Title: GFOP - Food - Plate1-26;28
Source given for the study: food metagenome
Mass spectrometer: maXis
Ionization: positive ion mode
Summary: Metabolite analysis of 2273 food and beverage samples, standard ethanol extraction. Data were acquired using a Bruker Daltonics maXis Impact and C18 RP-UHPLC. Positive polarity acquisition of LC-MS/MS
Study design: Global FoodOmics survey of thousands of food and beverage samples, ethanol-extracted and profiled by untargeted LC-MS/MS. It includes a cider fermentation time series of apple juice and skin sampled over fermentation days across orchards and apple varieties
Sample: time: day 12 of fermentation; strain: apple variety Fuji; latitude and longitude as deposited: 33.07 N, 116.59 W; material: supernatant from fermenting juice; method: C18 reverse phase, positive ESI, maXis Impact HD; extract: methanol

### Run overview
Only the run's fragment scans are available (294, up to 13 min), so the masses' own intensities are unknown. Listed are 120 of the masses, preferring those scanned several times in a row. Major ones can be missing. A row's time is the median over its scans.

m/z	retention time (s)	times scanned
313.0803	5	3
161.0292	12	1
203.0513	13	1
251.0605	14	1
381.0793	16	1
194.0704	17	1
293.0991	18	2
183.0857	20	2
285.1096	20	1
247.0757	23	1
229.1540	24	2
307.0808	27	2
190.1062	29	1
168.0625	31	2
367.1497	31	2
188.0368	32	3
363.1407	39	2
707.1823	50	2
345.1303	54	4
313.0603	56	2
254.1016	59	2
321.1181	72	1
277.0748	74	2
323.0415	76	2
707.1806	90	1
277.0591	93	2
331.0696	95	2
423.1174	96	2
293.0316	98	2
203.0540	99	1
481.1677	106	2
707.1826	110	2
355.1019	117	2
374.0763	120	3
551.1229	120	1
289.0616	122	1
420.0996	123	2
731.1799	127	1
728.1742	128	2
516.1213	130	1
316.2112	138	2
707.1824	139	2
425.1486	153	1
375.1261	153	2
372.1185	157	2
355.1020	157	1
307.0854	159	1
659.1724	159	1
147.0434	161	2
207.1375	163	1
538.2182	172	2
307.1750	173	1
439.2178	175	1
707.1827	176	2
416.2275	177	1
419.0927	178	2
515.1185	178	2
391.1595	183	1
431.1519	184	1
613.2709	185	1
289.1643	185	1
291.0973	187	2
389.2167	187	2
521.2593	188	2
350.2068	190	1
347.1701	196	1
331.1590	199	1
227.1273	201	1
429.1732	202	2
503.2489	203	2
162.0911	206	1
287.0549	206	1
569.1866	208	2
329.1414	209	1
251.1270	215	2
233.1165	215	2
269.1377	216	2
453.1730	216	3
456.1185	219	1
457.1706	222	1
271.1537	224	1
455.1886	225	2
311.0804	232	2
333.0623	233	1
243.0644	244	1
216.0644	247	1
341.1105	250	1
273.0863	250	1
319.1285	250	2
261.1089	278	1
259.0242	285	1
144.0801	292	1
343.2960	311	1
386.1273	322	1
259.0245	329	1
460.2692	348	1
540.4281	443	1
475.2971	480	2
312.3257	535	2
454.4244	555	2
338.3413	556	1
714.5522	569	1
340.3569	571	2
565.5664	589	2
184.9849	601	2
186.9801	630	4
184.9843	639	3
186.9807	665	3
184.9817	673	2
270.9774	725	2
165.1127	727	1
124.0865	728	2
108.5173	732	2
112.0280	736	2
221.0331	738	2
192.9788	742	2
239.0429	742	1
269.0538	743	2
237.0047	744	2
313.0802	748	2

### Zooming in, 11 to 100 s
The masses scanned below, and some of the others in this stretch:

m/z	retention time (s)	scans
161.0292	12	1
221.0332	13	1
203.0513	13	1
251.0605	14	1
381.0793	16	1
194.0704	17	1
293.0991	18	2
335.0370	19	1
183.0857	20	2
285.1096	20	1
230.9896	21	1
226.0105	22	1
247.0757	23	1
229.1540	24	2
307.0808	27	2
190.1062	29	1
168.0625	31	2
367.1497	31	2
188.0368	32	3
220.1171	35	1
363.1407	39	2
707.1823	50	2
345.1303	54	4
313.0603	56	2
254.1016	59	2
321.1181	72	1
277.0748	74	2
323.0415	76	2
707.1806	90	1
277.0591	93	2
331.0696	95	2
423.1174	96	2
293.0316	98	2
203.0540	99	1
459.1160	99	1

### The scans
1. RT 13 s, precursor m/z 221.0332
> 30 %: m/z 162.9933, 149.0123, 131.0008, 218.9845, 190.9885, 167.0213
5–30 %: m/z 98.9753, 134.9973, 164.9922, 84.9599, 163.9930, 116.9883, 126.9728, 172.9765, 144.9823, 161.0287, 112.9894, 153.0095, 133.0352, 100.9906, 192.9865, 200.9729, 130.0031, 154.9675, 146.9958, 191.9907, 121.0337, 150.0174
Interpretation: Probably not a sample metabolite as such: calcium adduct ion, CaC7H12NO3Na+. Estimated probability 0.58.

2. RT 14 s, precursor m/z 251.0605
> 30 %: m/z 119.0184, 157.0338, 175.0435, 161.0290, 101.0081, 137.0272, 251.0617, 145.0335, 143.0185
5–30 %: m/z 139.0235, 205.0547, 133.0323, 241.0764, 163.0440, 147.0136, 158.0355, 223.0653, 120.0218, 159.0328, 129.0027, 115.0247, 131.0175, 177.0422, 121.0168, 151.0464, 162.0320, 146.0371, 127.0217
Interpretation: Precursor loses CO to 223.0653, CH2O2 to 205.0547, C5H8O4 to 119.0184.

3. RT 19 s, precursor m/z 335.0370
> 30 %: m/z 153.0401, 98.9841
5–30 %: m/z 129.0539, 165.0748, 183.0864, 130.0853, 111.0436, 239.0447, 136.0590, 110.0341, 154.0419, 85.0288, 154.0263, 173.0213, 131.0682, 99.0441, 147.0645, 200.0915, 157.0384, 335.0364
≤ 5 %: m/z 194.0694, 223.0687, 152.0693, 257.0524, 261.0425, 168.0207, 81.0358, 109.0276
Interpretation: Probably not a sample metabolite as such: magnesium adduct ion, MgC11H16O8Cl+. Estimated probability 0.53.

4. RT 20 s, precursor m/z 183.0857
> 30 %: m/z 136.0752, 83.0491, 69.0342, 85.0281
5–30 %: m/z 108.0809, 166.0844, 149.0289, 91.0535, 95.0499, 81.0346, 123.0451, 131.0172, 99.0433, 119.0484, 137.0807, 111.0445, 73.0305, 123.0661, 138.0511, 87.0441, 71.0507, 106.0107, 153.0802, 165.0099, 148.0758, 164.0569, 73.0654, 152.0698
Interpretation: Tentatively Mannitol, OCC(O)C(O)C(O)C(O)CO or a related isomer (C6H14O6, [M+H]+).

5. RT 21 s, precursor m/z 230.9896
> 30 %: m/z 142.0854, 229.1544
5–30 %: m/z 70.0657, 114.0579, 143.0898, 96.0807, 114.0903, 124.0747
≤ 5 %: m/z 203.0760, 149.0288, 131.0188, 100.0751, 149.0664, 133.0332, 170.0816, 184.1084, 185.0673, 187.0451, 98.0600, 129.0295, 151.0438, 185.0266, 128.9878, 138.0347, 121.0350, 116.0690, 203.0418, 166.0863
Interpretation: Unassigned.

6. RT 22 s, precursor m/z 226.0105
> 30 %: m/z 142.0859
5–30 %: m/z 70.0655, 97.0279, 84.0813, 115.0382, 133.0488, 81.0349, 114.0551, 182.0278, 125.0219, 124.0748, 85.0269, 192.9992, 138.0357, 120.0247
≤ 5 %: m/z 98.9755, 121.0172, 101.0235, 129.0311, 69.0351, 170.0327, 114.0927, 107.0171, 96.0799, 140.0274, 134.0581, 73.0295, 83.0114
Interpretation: Low-mass fragments fit 115.0382 C5H7O3+, 114.0551 C5H8NO2+, 70.0655 C4H8N+. Commonly read as 70.0655 (proline immonium), though other structures fit.

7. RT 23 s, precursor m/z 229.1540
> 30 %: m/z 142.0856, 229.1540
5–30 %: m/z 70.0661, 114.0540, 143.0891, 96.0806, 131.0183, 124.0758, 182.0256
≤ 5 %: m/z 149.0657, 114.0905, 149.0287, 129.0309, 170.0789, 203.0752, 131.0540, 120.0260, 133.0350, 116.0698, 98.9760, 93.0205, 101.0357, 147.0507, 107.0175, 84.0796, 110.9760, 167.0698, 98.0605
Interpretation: [M]+ of C11H21N2O3; best candidate, uncertain: Tmap, CC(C(=O)N1CCCC1C(=O)[O-])[N+](C)(C)C. This scan alone may not settle the call. Estimated probability 0.60.
Peaks: m/z 96.0806 C6H10N+; m/z 114.0540 C5H8NO2+; m/z 114.0905 C6H12NO+; m/z 124.0758 C7H10NO+; m/z 142.0856 C7H12NO2+ (C4H9NO lost); m/z 229.1540 C11H21N2O3+ precursor
Structure candidates for C11H20N2O3 [M]+, most likely first: Tmap, CC(C(=O)N1CCCC1C(=O)[O-])[N+](C)(C)C, p=60%; something else, p=40%

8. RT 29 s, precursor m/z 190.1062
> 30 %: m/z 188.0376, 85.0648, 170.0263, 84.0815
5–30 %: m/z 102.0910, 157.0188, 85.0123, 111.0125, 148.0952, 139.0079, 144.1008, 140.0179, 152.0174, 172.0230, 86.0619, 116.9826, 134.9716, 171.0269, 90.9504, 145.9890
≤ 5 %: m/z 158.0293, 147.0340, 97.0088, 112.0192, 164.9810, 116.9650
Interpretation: Composition C8H16NO4+; not identified further. Much of the strong signal is not assigned to this ion.

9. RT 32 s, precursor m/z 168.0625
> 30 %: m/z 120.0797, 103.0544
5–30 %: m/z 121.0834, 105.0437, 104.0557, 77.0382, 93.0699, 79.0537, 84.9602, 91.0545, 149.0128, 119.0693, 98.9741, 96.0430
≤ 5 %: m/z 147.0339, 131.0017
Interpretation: Composition C6H11NNaO3+; not identified further. This ion alone may not settle the call. Much of the strong signal is not assigned to this ion.

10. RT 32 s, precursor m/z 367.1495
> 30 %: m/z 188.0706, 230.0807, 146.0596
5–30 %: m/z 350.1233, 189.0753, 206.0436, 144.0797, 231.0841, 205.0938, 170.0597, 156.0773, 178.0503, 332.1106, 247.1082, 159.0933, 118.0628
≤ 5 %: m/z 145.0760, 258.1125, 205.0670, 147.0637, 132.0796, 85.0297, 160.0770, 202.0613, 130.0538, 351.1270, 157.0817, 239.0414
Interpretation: Ion C17H23N2O7+, likely [M+H]+ of C17H22N2O7; structure open. Estimated probability 0.97.
Peaks: m/z 144.0797 C10H10N+; m/z 145.0760 C9H9N2+; m/z 146.0596 C9H8NO+; m/z 170.0597 C11H8NO+; m/z 178.0503 C9H8NO3+; m/z 188.0706 C11H10NO2+; m/z 206.0436 C10H8NO4+; m/z 230.0807 C13H12NO3+; m/z 247.1082 C13H15N2O3+; m/z 258.1125 C15H16NO3+; m/z 332.1106 C17H18NO6+ (H2O + NH3 lost); m/z 350.1233 C17H20NO7+ (NH3 lost)
Structure candidates for C17H22N2O7 [M+H]+, most likely first: Tryptophan 2-C-mannoside, NC(Cc1c(C2OC(CO)C(O)C(O)C2O)[nH]c2ccccc12)C(=O)O, p=29%; 1-beta-D-Glucopyranosyl-L-tryptophan, NC(Cc1cn(C2OC(CO)C(O)C(O)C2O)c2ccccc12)C(=O)O, p=9%; NC(Cc1c[nH]c2ccccc12)C(=O)OC1C(O)OC(CO)C(O)C1O, p=4%; something else, p=58%

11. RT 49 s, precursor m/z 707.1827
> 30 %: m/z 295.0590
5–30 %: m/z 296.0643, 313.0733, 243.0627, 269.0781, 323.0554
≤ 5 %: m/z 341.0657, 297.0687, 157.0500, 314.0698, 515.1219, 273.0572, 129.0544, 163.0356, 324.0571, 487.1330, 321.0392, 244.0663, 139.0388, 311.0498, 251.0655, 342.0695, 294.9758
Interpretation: Best ion formula, uncertain: C32H35O18+. Estimated probability 0.85.
Peaks: m/z 243.0627 C14H11O4+; m/z 269.0781 C16H13O4+; m/z 295.0590 C17H11O5+; m/z 313.0733 C10H17O11+; m/z 323.0554 C18H11O6+; m/z 341.0657 C18H13O7+

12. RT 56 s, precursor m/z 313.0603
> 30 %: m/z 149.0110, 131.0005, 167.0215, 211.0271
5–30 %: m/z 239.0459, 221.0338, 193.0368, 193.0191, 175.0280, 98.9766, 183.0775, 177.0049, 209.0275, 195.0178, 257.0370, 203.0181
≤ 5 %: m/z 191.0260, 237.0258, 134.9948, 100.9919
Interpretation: Candidate ion formulas, none certain: C11H13N4O5S+, score 0.23.

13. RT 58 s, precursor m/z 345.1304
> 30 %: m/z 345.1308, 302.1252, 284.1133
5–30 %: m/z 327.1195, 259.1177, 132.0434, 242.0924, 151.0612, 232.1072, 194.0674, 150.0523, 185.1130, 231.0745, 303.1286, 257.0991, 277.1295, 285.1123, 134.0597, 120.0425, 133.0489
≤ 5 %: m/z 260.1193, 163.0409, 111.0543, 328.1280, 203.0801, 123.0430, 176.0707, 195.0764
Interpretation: Precursor loses H2O to 327.1195, HNCO to 302.1252.

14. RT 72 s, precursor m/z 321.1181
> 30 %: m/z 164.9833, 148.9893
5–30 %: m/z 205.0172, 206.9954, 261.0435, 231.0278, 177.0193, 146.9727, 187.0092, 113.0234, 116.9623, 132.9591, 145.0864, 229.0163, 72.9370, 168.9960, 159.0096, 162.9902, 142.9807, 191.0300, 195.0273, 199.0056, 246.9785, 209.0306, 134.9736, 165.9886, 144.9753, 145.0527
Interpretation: Precursor loses C6H8O6 to 145.0864. Low-mass fragments fit 113.0234 C5H5O3+.

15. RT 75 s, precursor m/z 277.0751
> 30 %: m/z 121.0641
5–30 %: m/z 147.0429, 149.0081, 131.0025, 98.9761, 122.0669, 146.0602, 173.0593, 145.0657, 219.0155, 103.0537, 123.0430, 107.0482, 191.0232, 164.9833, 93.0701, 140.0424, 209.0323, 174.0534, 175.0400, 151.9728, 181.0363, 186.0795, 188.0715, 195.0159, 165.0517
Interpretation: Candidate ion formulas, none certain: C12H13N4O2S+, score 0.52. If right, neutral C12H12N4O2S, [M+H]+. Under C12H13N4O2S+: assigned product ions: 174.0534 C10H8NO2+, 147.0429 C9H7O2+, 146.0602 C9H8NO+, 123.0430 C7H7O2+, 121.0641 C8H9O+, 107.0482 C7H7O+, 103.0537 C8H7+, 93.0701 C7H9+.

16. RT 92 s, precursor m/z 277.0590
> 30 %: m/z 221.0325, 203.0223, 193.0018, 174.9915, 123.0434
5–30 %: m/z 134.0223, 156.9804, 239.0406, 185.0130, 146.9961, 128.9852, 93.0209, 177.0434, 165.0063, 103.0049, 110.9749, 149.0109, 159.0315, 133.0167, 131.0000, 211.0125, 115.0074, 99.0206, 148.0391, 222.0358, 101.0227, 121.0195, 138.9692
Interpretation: Reads as metal adduct ion. Estimated probability 0.82.

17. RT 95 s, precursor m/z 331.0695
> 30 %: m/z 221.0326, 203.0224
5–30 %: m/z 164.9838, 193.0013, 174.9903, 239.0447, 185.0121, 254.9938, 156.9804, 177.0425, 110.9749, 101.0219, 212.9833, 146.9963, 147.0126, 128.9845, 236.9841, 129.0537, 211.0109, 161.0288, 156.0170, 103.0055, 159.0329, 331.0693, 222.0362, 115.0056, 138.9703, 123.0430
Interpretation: Reads as metal adduct ion. Estimated probability 0.60.

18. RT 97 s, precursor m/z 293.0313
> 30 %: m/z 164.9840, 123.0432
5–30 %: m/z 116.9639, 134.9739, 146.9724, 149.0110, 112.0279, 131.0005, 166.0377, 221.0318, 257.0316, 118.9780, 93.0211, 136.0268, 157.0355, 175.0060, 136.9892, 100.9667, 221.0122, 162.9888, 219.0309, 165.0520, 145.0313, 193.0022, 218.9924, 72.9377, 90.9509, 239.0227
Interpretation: Reads as metal adduct ion. Estimated probability 0.60.

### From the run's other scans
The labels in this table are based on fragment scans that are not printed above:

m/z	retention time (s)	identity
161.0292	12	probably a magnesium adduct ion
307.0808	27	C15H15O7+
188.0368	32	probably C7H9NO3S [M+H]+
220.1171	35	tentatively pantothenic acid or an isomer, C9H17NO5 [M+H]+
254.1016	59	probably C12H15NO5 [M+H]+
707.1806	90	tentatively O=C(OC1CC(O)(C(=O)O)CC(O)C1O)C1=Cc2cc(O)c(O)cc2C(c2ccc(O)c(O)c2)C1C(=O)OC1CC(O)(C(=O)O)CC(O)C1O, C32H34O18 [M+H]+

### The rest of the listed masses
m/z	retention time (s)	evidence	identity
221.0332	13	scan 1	probably a calcium adduct ion
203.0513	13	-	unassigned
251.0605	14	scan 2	unassigned
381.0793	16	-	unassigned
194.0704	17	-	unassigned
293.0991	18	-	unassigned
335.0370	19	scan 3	probably a magnesium adduct ion
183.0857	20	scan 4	tentatively Mannitol or an isomer, C6H14O6 [M+H]+
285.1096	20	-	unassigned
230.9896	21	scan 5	unassigned
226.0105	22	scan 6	unassigned
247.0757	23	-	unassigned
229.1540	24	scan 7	tentatively Tmap, C11H21N2O3 [M]+
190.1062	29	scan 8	probably C8H16NO4+ (the spectrum may be mixed)
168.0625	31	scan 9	probably C6H11NNaO3+ (the spectrum may be mixed)
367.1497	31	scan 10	probably C17H22N2O7 [M+H]+
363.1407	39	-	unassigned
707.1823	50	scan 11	tentatively C32H35O18+
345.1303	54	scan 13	unassigned
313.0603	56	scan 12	unassigned
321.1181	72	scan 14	unassigned
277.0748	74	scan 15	unassigned
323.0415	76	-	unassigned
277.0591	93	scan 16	probably a metal adduct ion
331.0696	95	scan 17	probably a metal adduct ion
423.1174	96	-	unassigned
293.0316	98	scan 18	probably a metal adduct ion
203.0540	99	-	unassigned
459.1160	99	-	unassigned